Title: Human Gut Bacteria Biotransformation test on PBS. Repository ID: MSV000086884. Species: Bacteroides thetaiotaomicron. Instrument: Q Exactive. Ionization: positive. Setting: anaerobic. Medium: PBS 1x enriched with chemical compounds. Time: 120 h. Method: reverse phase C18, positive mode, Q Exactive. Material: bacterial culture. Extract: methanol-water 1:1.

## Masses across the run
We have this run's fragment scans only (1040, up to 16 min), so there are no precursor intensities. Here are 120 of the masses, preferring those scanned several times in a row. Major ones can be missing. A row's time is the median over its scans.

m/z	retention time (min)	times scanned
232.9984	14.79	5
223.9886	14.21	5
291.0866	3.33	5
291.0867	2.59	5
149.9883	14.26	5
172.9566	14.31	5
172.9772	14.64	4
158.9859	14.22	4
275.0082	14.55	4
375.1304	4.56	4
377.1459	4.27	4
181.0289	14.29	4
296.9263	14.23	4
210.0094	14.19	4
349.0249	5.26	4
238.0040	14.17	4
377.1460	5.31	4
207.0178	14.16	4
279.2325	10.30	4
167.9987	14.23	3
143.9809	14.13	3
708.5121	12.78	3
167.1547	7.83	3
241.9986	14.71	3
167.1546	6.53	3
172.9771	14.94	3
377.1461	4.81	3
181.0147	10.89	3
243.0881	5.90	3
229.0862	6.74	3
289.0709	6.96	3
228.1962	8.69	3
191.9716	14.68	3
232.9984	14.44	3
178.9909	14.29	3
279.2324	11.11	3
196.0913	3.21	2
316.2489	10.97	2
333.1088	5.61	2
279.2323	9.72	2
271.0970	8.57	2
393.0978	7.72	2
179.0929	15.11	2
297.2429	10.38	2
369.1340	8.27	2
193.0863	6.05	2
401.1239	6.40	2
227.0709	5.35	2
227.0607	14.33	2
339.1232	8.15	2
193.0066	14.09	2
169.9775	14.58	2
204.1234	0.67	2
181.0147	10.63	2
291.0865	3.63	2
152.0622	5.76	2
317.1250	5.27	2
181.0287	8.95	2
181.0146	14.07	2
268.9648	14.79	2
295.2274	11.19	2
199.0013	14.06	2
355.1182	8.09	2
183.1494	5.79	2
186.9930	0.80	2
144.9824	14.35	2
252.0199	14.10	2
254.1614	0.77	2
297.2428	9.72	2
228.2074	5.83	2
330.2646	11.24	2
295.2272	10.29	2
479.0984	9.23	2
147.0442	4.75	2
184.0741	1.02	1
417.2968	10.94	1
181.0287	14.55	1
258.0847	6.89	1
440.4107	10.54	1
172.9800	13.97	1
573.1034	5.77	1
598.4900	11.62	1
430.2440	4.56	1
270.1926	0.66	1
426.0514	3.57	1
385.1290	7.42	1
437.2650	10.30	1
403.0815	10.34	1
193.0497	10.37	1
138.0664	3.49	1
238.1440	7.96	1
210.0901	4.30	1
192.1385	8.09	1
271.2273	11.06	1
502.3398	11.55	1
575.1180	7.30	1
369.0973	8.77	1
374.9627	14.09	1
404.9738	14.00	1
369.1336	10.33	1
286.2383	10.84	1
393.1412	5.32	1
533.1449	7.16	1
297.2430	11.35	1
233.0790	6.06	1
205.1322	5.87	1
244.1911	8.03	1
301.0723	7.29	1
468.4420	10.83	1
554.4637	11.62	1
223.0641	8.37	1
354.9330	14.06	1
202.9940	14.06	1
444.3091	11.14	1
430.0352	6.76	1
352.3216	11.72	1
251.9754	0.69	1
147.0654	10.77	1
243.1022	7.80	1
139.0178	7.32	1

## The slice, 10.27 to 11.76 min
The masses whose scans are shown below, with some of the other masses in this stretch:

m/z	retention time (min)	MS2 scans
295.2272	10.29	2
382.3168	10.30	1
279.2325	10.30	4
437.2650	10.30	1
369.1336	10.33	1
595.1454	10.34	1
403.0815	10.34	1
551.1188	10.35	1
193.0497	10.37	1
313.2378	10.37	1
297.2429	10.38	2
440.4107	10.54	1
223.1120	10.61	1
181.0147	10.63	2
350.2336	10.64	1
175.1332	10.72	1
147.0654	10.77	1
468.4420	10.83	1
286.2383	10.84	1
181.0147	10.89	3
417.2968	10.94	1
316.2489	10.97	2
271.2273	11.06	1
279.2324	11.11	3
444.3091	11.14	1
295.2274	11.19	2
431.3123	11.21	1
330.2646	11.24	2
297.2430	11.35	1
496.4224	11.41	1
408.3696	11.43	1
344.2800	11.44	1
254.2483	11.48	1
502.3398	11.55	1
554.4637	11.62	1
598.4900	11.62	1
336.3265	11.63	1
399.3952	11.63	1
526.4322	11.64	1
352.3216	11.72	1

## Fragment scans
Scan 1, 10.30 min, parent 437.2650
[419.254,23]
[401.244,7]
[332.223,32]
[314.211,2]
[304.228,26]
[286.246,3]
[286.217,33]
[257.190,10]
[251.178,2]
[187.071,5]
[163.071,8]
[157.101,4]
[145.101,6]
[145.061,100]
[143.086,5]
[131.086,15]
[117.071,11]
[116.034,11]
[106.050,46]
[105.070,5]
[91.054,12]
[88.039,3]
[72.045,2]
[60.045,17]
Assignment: Ion formula C23H37N2O6+; adduct and structure open. (p = 0.93). Class: Carboxylic acids and derivatives.
Peak assignments:
  m/z 60.045 C2H6NO+
  m/z 91.054 C7H7+
  m/z 105.070 C8H9+
  m/z 106.050 C3H8NO3+
  m/z 116.034 C4H6NO3+
  m/z 117.071 C9H9+
  m/z 131.086 C10H11+
  m/z 143.086 C11H11+
  m/z 145.061 C5H9N2O3+
  m/z 145.101 C11H13+
  m/z 157.101 C12H13+
  m/z 163.071 C5H11N2O4+
  m/z 187.071 C7H11N2O4+
  m/z 257.190 C18H25O+
  m/z 286.217 C19H28NO+
  m/z 304.228 C19H30NO2+
  m/z 332.223 C20H30NO3+
  m/z 401.244 C23H33N2O4+ loss of 2 H2O
  m/z 419.254 C23H35N2O5+ loss of H2O

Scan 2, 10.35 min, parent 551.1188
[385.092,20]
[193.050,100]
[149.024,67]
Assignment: Ion formula C28H23O12+; adduct and structure open. (p = 0.99).
Peak assignments:
  m/z 149.024 C8H5O3+
  m/z 193.050 C10H9O4+
  m/z 385.092 C20H17O8+

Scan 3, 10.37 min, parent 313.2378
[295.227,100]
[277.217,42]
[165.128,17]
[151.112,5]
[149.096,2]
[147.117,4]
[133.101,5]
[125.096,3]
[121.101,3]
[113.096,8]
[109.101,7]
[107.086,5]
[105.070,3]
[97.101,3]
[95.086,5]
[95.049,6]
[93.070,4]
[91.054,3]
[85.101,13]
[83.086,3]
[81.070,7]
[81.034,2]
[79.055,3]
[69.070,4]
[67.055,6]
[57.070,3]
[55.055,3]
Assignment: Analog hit: FA 18:2;O3 | [M+H-H2O]+ | delta +2.0157 | +H2. That gives C18H33O4+. The formula is firmer than the structure.
Peak assignments:
  m/z 55.055 C4H7+
  m/z 57.070 C4H9+
  m/z 67.055 C5H7+
  m/z 69.070 C5H9+
  m/z 79.055 C6H7+
  m/z 81.070 C6H9+
  m/z 83.086 C6H11+
  m/z 85.101 C6H13+
  m/z 91.054 C7H7+
  m/z 93.070 C7H9+
  m/z 95.049 C6H7O+
  m/z 95.086 C7H11+
  m/z 97.101 C7H13+
  m/z 105.070 C8H9+
  m/z 107.086 C8H11+
  m/z 109.101 C8H13+
  m/z 113.096 C7H13O+
  m/z 121.101 C9H13+
  m/z 125.096 C8H13O+
  m/z 133.101 C10H13+
  m/z 147.117 C11H15+
  m/z 149.096 C10H13O+
  m/z 151.112 C10H15O+
  m/z 165.128 C11H17O+
  m/z 277.217 C18H29O2+ loss of 2 H2O
  m/z 295.227 C18H31O3+ loss of H2O

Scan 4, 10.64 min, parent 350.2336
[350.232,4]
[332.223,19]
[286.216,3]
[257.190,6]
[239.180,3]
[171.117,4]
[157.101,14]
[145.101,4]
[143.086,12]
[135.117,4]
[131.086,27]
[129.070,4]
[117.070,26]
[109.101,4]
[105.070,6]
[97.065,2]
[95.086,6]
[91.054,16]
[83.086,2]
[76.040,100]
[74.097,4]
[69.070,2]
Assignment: Ion formula C20H32NO4+; adduct and structure open. (p = 0.99).
Peak assignments:
  m/z 76.040 C2H6NO2+
  m/z 91.054 C7H7+
  m/z 95.086 C7H11+
  m/z 105.070 C8H9+
  m/z 117.070 C9H9+
  m/z 131.086 C10H11+
  m/z 135.117 C10H15+
  m/z 143.086 C11H11+
  m/z 157.101 C12H13+
  m/z 171.117 C13H15+
  m/z 257.190 C18H25O+ loss of C2H7NO3
  m/z 332.223 C20H30NO3+ loss of H2O
  m/z 350.232 C20H32NO4+ (precursor)

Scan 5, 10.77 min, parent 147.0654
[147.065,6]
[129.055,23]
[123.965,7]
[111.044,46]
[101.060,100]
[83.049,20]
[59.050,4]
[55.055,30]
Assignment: [M+H]+, C6H10O4, OC(=O)CCCCC(=O)O, adipic acid [level 2].
Peak assignments:
  m/z 55.055 C4H7+ loss of C2H4O4
  m/z 59.050 C3H7O+ loss of C3H4O3
  m/z 83.049 C5H7O+ loss of CH2O2 + H2O
  m/z 101.060 C5H9O2+ loss of CH2O2
  m/z 111.044 C6H7O2+ loss of 2 H2O
  m/z 129.055 C6H9O3+ loss of H2O
  m/z 147.065 C6H11O4+ (precursor)

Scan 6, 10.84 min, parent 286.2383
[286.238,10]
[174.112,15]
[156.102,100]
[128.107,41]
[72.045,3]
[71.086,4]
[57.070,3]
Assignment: C16H32NO3+; most likely C16H31NO3 as [M+H]+. No structure assigned. (p = 0.71).
Peak assignments:
  m/z 128.107 C7H14NO+
  m/z 156.102 C8H14NO2+
  m/z 174.112 C8H16NO3+
  m/z 286.238 C16H32NO3+ (precursor)

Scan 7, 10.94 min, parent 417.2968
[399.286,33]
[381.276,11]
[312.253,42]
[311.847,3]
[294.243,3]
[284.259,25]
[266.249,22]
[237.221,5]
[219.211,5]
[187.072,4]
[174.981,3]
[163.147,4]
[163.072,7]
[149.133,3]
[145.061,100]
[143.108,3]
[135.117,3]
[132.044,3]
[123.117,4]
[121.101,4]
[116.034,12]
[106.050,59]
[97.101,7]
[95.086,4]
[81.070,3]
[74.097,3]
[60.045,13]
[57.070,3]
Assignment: C21H41N2O6+; most likely C21H40N2O6 as [M+H]+. No structure assigned. (p = 0.98).
Possible structures for C21H40N2O6 [M+H]+ (probability):
  CCCCCCCCCCCCCC(O)CC(=O)NCC(=O)NC(CO)C(=O)O (in silico): 0.15
  CC(C)CCCCCCCCCCC(O)CC(=O)NCC(=O)NC(CO)C(=O)O (in silico): 0.06
  not listed: 0.79
Peak assignments:
  m/z 60.045 C2H6NO+
  m/z 97.101 C7H13+
  m/z 106.050 C3H8NO3+
  m/z 116.034 C4H6NO3+
  m/z 123.117 C9H15+
  m/z 145.061 C5H9N2O3+
  m/z 163.072 C5H11N2O4+
  m/z 187.072 C7H11N2O4+
  m/z 219.211 C16H27+
  m/z 237.221 C16H29O+
  m/z 284.259 C17H34NO2+
  m/z 312.253 C18H34NO3+
  m/z 381.276 C21H37N2O4+ loss of 2 H2O
  m/z 399.286 C21H39N2O5+ loss of H2O

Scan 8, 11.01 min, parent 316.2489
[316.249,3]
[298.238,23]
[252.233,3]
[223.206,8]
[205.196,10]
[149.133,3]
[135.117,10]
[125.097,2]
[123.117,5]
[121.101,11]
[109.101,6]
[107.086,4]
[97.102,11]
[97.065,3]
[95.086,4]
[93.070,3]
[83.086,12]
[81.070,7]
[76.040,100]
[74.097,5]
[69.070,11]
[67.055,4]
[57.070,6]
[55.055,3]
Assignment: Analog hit: 3-hydroxytetradecanoyl glycine | CCCCCCCCCCCC(O)CC(=O)NCC(=O)O | [M+H]+ | delta +14.0157 | +CH2. Likely C17H33NO4, observed as [M+H]+. Probably one more CH2 (methylated form or homolog); the site is not known.
Peak assignments:
  m/z 55.055 C4H7+
  m/z 57.070 C4H9+
  m/z 67.055 C5H7+
  m/z 69.070 C5H9+
  m/z 76.040 C2H6NO2+
  m/z 81.070 C6H9+
  m/z 83.086 C6H11+
  m/z 93.070 C7H9+
  m/z 95.086 C7H11+
  m/z 97.065 C6H9O+
  m/z 97.102 C7H13+
  m/z 107.086 C8H11+
  m/z 109.101 C8H13+
  m/z 121.101 C9H13+
  m/z 123.117 C9H15+
  m/z 125.097 C8H13O+
  m/z 135.117 C10H15+
  m/z 149.133 C11H17+
  m/z 205.196 C15H25+
  m/z 223.206 C15H27O+ loss of C2H7NO3
  m/z 252.233 C16H30NO+ loss of CH2O2 + H2O
  m/z 298.238 C17H32NO3+ loss of H2O
  m/z 316.249 C17H34NO4+ (precursor)

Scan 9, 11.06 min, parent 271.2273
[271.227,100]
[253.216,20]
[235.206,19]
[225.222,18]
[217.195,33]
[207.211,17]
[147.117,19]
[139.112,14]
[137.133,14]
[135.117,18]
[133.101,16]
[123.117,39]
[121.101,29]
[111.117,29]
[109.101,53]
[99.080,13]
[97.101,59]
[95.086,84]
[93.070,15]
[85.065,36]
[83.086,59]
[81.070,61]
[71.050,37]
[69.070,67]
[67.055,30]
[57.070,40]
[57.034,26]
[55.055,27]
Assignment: Ion formula C16H31O3+; adduct and structure open. (p = 0.97).
Peak assignments:
  m/z 55.055 C4H7+
  m/z 57.034 C3H5O+
  m/z 57.070 C4H9+
  m/z 67.055 C5H7+
  m/z 69.070 C5H9+
  m/z 71.050 C4H7O+
  m/z 81.070 C6H9+
  m/z 83.086 C6H11+
  m/z 85.065 C5H9O+
  m/z 93.070 C7H9+
  m/z 95.086 C7H11+
  m/z 97.101 C7H13+
  m/z 99.080 C6H11O+
  m/z 109.101 C8H13+
  m/z 111.117 C8H15+
  m/z 121.101 C9H13+
  m/z 123.117 C9H15+
  m/z 133.101 C10H13+
  m/z 135.117 C10H15+
  m/z 137.133 C10H17+
  m/z 139.112 C9H15O+
  m/z 147.117 C11H15+
  m/z 207.211 C15H27+ loss of CH2O2 + H2O
  m/z 217.195 C16H25+ loss of 3 H2O
  m/z 225.222 C15H29O+ loss of CH2O2
  m/z 235.206 C16H27O+ loss of 2 H2O
  m/z 253.216 C16H29O2+ loss of H2O
  m/z 271.227 C16H31O3+ (precursor)

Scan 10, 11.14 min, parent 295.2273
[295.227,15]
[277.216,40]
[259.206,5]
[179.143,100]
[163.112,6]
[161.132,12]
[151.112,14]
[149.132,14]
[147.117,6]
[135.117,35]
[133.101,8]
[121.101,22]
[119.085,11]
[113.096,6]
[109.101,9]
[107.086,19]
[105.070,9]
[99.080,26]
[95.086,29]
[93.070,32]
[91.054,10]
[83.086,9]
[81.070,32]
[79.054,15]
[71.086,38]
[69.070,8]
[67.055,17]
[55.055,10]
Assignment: [M+H]+ of FA 18:3;O, C18H30O3; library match, given at the level the spectrum supports.
Peak assignments:
  m/z 55.055 C4H7+
  m/z 67.055 C5H7+
  m/z 69.070 C5H9+
  m/z 71.086 C5H11+
  m/z 79.054 C6H7+
  m/z 81.070 C6H9+
  m/z 83.086 C6H11+
  m/z 91.054 C7H7+
  m/z 93.070 C7H9+
  m/z 95.086 C7H11+
  m/z 99.080 C6H11O+
  m/z 105.070 C8H9+
  m/z 107.086 C8H11+
  m/z 109.101 C8H13+
  m/z 119.085 C9H11+
  m/z 121.101 C9H13+
  m/z 133.101 C10H13+
  m/z 135.117 C10H15+
  m/z 147.117 C11H15+
  m/z 149.132 C11H17+
  m/z 151.112 C10H15O+
  m/z 161.132 C12H17+
  m/z 163.112 C11H15O+
  m/z 179.143 C12H19O+
  m/z 277.216 C18H29O2+ loss of H2O
  m/z 295.227 C18H31O3+ (precursor)

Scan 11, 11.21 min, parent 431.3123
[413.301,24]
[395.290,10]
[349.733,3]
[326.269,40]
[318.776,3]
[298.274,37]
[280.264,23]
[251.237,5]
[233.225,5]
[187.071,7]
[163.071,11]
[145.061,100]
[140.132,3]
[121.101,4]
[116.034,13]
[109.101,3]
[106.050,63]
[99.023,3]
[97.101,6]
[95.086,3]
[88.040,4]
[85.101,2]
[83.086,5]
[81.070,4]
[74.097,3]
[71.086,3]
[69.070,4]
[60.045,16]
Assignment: C22H43N2O6+; most likely C22H42N2O6 as [M+H]+. No structure assigned. (p = 0.99).
Peak assignments:
  m/z 60.045 C2H6NO+
  m/z 83.086 C6H11+
  m/z 88.040 C3H6NO2+
  m/z 97.101 C7H13+
  m/z 106.050 C3H8NO3+
  m/z 116.034 C4H6NO3+
  m/z 145.061 C5H9N2O3+
  m/z 163.071 C5H11N2O4+
  m/z 187.071 C7H11N2O4+
  m/z 251.237 C17H31O+
  m/z 280.264 C18H34NO+
  m/z 298.274 C18H36NO2+
  m/z 326.269 C19H36NO3+
  m/z 395.290 C22H39N2O4+ loss of 2 H2O
  m/z 413.301 C22H41N2O5+ loss of H2O

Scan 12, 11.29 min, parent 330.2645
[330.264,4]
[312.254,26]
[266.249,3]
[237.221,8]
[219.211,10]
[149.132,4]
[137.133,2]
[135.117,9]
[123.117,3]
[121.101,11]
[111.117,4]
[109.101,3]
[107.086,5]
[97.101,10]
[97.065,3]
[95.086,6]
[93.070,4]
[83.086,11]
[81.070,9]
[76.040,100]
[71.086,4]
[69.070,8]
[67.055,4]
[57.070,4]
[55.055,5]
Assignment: Putatively 3-hydroxyhexadecanoyl glycine (C18H35NO4, [M+H]+): CCCCCCCCCCCCCC(O)CC(=O)NCC(=O)O Chain, branch and double-bond positions are not determined.
Peak assignments:
  m/z 55.055 C4H7+
  m/z 57.070 C4H9+
  m/z 67.055 C5H7+
  m/z 69.070 C5H9+
  m/z 71.086 C5H11+
  m/z 76.040 C2H6NO2+
  m/z 81.070 C6H9+
  m/z 83.086 C6H11+
  m/z 93.070 C7H9+
  m/z 95.086 C7H11+
  m/z 97.065 C6H9O+
  m/z 97.101 C7H13+
  m/z 107.086 C8H11+
  m/z 109.101 C8H13+
  m/z 111.117 C8H15+
  m/z 121.101 C9H13+
  m/z 123.117 C9H15+
  m/z 135.117 C10H15+
  m/z 137.133 C10H17+
  m/z 149.132 C11H17+
  m/z 219.211 C16H27+
  m/z 237.221 C16H29O+ loss of C2H7NO3
  m/z 266.249 C17H32NO+ loss of CH2O2 + H2O
  m/z 312.254 C18H34NO3+ loss of H2O
  m/z 330.264 C18H36NO4+ (precursor)

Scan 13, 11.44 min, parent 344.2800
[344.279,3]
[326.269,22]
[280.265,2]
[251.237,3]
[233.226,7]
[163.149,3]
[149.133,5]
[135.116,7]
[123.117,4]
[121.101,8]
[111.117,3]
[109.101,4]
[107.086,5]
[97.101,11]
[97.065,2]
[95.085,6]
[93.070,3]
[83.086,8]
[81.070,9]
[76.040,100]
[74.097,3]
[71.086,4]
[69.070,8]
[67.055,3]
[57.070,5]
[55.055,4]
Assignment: Ion formula C19H38NO4+; adduct and structure open. (p = 1.00). Class: Carboxylic acids and derivatives.
Peak assignments:
  m/z 55.055 C4H7+
  m/z 57.070 C4H9+
  m/z 69.070 C5H9+
  m/z 71.086 C5H11+
  m/z 76.040 C2H6NO2+
  m/z 81.070 C6H9+
  m/z 83.086 C6H11+
  m/z 95.085 C7H11+
  m/z 97.101 C7H13+
  m/z 107.086 C8H11+
  m/z 109.101 C8H13+
  m/z 121.101 C9H13+
  m/z 135.116 C10H15+
  m/z 149.133 C11H17+
  m/z 233.226 C17H29+
  m/z 326.269 C19H36NO3+ loss of H2O
  m/z 344.279 C19H38NO4+ (precursor)

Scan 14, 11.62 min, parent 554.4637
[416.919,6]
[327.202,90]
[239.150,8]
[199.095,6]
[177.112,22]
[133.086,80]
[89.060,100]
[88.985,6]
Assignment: C29H64NO8+; most likely C29H60O8 as [M+NH4]+. No structure assigned. (p = 0.99).
Possible structures for C29H60O8 [M+NH4]+ (probability):
  CCCCCCCCCCCCCCCOCCOCCOCCOCCOCCOCCOCCO: 0.24
  CCCCCCCCCCCCCC(C)OCCOCCOCCOCCOCCOCCOCCO (in silico): 0.06
  not listed: 0.70
Peak assignments:
  m/z 327.202 C14H31O8+

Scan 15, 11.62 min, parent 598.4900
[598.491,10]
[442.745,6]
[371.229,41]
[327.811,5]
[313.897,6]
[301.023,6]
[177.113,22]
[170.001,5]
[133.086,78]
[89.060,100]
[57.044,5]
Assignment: C31H68NO9+; most likely C31H64O9 as [M+NH4]+. No structure assigned. (p = 0.92).
Possible structures for C31H64O9 [M+NH4]+ (probability):
  CCCCCCCCCCCCCCCOCCOCCOCCOCCOCCOCCOCCOCCO: 0.26
  CCCCCCCCCCCCCC(C)OCCOCCOCCOCCOCCOCCOCCOCCO (in silico): 0.05
  CC(C)CCCC(C)CCCC(C)CCOCCOCCOCCOCCOCCOCCOCCOCCO: 0.04
  not listed: 0.65

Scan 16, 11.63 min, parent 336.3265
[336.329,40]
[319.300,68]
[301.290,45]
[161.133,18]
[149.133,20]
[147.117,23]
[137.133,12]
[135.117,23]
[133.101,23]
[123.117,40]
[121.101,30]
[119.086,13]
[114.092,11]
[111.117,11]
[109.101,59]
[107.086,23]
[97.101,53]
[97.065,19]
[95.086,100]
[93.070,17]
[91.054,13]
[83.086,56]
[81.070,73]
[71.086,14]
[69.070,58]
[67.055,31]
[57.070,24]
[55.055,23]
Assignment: Ion formula C22H42NO+; adduct and structure open. (p = 0.99).
Peak assignments:
  m/z 55.055 C4H7+
  m/z 57.070 C4H9+
  m/z 67.055 C5H7+
  m/z 69.070 C5H9+
  m/z 71.086 C5H11+
  m/z 81.070 C6H9+
  m/z 83.086 C6H11+
  m/z 91.054 C7H7+
  m/z 93.070 C7H9+
  m/z 95.086 C7H11+
  m/z 97.065 C6H9O+
  m/z 97.101 C7H13+
  m/z 107.086 C8H11+
  m/z 109.101 C8H13+
  m/z 111.117 C8H15+
  m/z 114.092 C6H12NO+
  m/z 119.086 C9H11+
  m/z 121.101 C9H13+
  m/z 123.117 C9H15+
  m/z 133.101 C10H13+
  m/z 135.117 C10H15+
  m/z 137.133 C10H17+
  m/z 147.117 C11H15+
  m/z 149.133 C11H17+
  m/z 161.133 C12H17+
  m/z 301.290 C22H37+ loss of H2O + NH3
  m/z 319.300 C22H39O+ loss of NH3
  m/z 336.329 C22H42NO+ (precursor)

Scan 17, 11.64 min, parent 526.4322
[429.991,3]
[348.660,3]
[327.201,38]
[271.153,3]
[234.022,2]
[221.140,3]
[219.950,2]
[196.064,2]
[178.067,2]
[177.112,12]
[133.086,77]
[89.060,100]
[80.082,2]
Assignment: C27H60NO8+; most likely C27H56O8 as [M+NH4]+. No structure assigned. (p = 0.98).
Possible structures for C27H56O8 [M+NH4]+ (probability):
  CCCCCCCCCCCCCOCCOCCOCCOCCOCCOCCOCCO: 0.19
  CCCCCCCCCCCC(C)OCCOCCOCCOCCOCCOCCOCCO (in silico): 0.10
  not listed: 0.71
Peak assignments:
  m/z 327.201 C14H31O8+

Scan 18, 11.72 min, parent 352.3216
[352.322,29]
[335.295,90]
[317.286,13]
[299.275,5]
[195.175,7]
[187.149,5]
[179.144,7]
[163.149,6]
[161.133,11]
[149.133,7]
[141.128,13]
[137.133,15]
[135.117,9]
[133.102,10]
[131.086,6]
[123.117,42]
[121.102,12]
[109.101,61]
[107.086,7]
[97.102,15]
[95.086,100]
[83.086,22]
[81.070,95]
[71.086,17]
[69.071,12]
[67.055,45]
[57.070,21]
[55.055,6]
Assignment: Ion formula C22H42NO2+; adduct and structure open. (p = 1.00). Class: Fatty Acyls.
Peak assignments:
  m/z 55.055 C4H7+
  m/z 57.070 C4H9+
  m/z 67.055 C5H7+
  m/z 69.071 C5H9+
  m/z 71.086 C5H11+
  m/z 81.070 C6H9+
  m/z 83.086 C6H11+
  m/z 95.086 C7H11+
  m/z 97.102 C7H13+
  m/z 107.086 C8H11+
  m/z 109.101 C8H13+
  m/z 121.102 C9H13+
  m/z 123.117 C9H15+
  m/z 131.086 C10H11+
  m/z 133.102 C10H13+
  m/z 135.117 C10H15+
  m/z 137.133 C10H17+
  m/z 141.128 C9H17O+
  m/z 149.133 C11H17+
  m/z 161.133 C12H17+
  m/z 163.149 C12H19+
  m/z 187.149 C14H19+
  m/z 195.175 C13H23O+
  m/z 335.295 C22H39O2+ loss of NH3
  m/z 352.322 C22H42NO2+ (precursor)

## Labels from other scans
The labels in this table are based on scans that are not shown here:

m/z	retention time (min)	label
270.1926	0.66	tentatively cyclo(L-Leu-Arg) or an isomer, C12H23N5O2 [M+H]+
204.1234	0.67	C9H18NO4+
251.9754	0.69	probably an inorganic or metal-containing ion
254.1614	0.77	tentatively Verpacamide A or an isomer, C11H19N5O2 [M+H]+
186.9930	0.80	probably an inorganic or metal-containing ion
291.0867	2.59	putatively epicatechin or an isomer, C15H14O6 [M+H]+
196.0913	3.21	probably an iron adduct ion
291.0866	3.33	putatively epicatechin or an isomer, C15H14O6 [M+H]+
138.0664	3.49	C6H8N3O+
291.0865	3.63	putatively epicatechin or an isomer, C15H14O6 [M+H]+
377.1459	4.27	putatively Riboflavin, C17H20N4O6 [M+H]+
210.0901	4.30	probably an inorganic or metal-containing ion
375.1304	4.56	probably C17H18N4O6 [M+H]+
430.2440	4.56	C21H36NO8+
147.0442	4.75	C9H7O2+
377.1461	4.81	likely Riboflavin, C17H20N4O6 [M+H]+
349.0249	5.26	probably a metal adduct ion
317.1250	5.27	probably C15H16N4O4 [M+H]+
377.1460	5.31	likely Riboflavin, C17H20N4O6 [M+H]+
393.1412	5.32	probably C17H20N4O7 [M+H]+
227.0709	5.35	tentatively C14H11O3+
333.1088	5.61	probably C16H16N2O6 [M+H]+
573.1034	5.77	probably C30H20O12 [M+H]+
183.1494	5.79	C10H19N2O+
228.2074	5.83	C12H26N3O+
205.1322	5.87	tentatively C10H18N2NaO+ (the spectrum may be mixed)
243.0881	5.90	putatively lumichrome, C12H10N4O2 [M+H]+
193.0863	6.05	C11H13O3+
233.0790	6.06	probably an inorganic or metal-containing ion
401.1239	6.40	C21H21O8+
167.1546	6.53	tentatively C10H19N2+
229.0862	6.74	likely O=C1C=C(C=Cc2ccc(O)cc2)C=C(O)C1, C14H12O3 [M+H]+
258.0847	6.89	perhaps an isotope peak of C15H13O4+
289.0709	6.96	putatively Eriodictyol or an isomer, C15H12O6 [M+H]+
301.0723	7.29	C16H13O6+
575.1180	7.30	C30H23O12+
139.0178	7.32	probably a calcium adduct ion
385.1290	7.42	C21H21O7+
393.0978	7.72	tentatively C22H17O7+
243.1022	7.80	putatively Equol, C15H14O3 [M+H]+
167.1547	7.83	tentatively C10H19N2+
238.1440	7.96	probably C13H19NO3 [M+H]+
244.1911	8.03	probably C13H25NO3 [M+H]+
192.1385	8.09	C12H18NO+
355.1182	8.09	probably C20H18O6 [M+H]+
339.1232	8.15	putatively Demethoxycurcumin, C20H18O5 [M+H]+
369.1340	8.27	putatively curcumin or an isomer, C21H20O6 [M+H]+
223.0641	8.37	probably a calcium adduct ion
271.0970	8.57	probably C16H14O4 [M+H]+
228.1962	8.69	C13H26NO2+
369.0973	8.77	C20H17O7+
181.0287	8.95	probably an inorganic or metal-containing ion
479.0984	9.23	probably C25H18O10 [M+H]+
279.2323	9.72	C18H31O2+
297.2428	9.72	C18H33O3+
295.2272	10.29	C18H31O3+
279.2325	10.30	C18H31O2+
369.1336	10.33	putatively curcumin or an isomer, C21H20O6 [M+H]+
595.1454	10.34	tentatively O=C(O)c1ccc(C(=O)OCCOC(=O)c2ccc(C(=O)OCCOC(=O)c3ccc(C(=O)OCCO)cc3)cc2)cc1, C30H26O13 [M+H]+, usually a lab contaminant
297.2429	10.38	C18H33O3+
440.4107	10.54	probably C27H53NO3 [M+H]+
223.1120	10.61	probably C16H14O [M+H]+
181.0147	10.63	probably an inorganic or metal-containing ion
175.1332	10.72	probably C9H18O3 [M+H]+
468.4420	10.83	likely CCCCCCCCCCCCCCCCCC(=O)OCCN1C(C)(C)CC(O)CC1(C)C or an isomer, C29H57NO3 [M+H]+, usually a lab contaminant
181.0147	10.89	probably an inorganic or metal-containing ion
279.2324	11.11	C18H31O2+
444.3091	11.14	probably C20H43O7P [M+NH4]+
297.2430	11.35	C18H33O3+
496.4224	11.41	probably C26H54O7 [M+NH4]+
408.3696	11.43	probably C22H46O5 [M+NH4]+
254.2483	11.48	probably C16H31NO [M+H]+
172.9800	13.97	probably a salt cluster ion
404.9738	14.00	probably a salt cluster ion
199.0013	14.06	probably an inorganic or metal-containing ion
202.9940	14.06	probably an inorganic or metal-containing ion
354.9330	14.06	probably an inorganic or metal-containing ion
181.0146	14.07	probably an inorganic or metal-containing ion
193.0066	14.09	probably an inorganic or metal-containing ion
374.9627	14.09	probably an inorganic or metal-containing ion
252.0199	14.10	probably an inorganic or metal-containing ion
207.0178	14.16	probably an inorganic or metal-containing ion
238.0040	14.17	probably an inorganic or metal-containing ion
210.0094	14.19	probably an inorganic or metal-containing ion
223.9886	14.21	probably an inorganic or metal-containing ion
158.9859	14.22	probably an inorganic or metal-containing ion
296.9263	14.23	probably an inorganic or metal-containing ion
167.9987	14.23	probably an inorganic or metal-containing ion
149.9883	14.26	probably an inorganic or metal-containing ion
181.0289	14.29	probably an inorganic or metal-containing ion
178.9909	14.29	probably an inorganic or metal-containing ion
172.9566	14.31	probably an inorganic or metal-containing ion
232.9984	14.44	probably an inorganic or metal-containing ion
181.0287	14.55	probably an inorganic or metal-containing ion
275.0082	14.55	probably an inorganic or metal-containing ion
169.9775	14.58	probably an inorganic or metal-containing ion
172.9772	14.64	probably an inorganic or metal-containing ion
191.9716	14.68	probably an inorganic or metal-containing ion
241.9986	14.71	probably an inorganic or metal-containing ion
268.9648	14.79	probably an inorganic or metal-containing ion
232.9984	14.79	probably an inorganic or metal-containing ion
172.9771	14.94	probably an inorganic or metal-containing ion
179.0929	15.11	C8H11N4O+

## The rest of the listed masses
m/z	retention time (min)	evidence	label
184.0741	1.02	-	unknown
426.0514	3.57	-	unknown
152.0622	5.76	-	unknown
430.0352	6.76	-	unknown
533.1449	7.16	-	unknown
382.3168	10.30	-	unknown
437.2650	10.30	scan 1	C23H37N2O6+
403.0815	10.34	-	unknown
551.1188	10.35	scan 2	C28H23O12+
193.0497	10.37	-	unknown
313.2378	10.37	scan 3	C18H33O4+
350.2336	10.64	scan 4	C20H32NO4+
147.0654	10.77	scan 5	putatively adipic acid, C6H10O4 [M+H]+
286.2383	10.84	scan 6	probably C16H31NO3 [M+H]+
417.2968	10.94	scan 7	probably C21H40N2O6 [M+H]+
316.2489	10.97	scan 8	probably C17H33NO4 [M+H]+
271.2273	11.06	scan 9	C16H31O3+
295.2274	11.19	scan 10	putatively FA 18:3;O, C18H30O3 [M+H]+
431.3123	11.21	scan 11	probably C22H42N2O6 [M+H]+
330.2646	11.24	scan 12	putatively 3-hydroxyhexadecanoyl glycine or an isomer, C18H35NO4 [M+H]+
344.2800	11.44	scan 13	C19H38NO4+
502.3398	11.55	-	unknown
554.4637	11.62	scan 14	probably C29H60O8 [M+NH4]+, in a PEG-type series, so probably a contaminant
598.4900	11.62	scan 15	probably C31H64O9 [M+NH4]+, in a PEG-type series, so probably a contaminant
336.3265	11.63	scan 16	C22H42NO+
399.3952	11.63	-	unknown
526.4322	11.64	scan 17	probably C27H56O8 [M+NH4]+
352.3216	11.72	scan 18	C22H42NO2+
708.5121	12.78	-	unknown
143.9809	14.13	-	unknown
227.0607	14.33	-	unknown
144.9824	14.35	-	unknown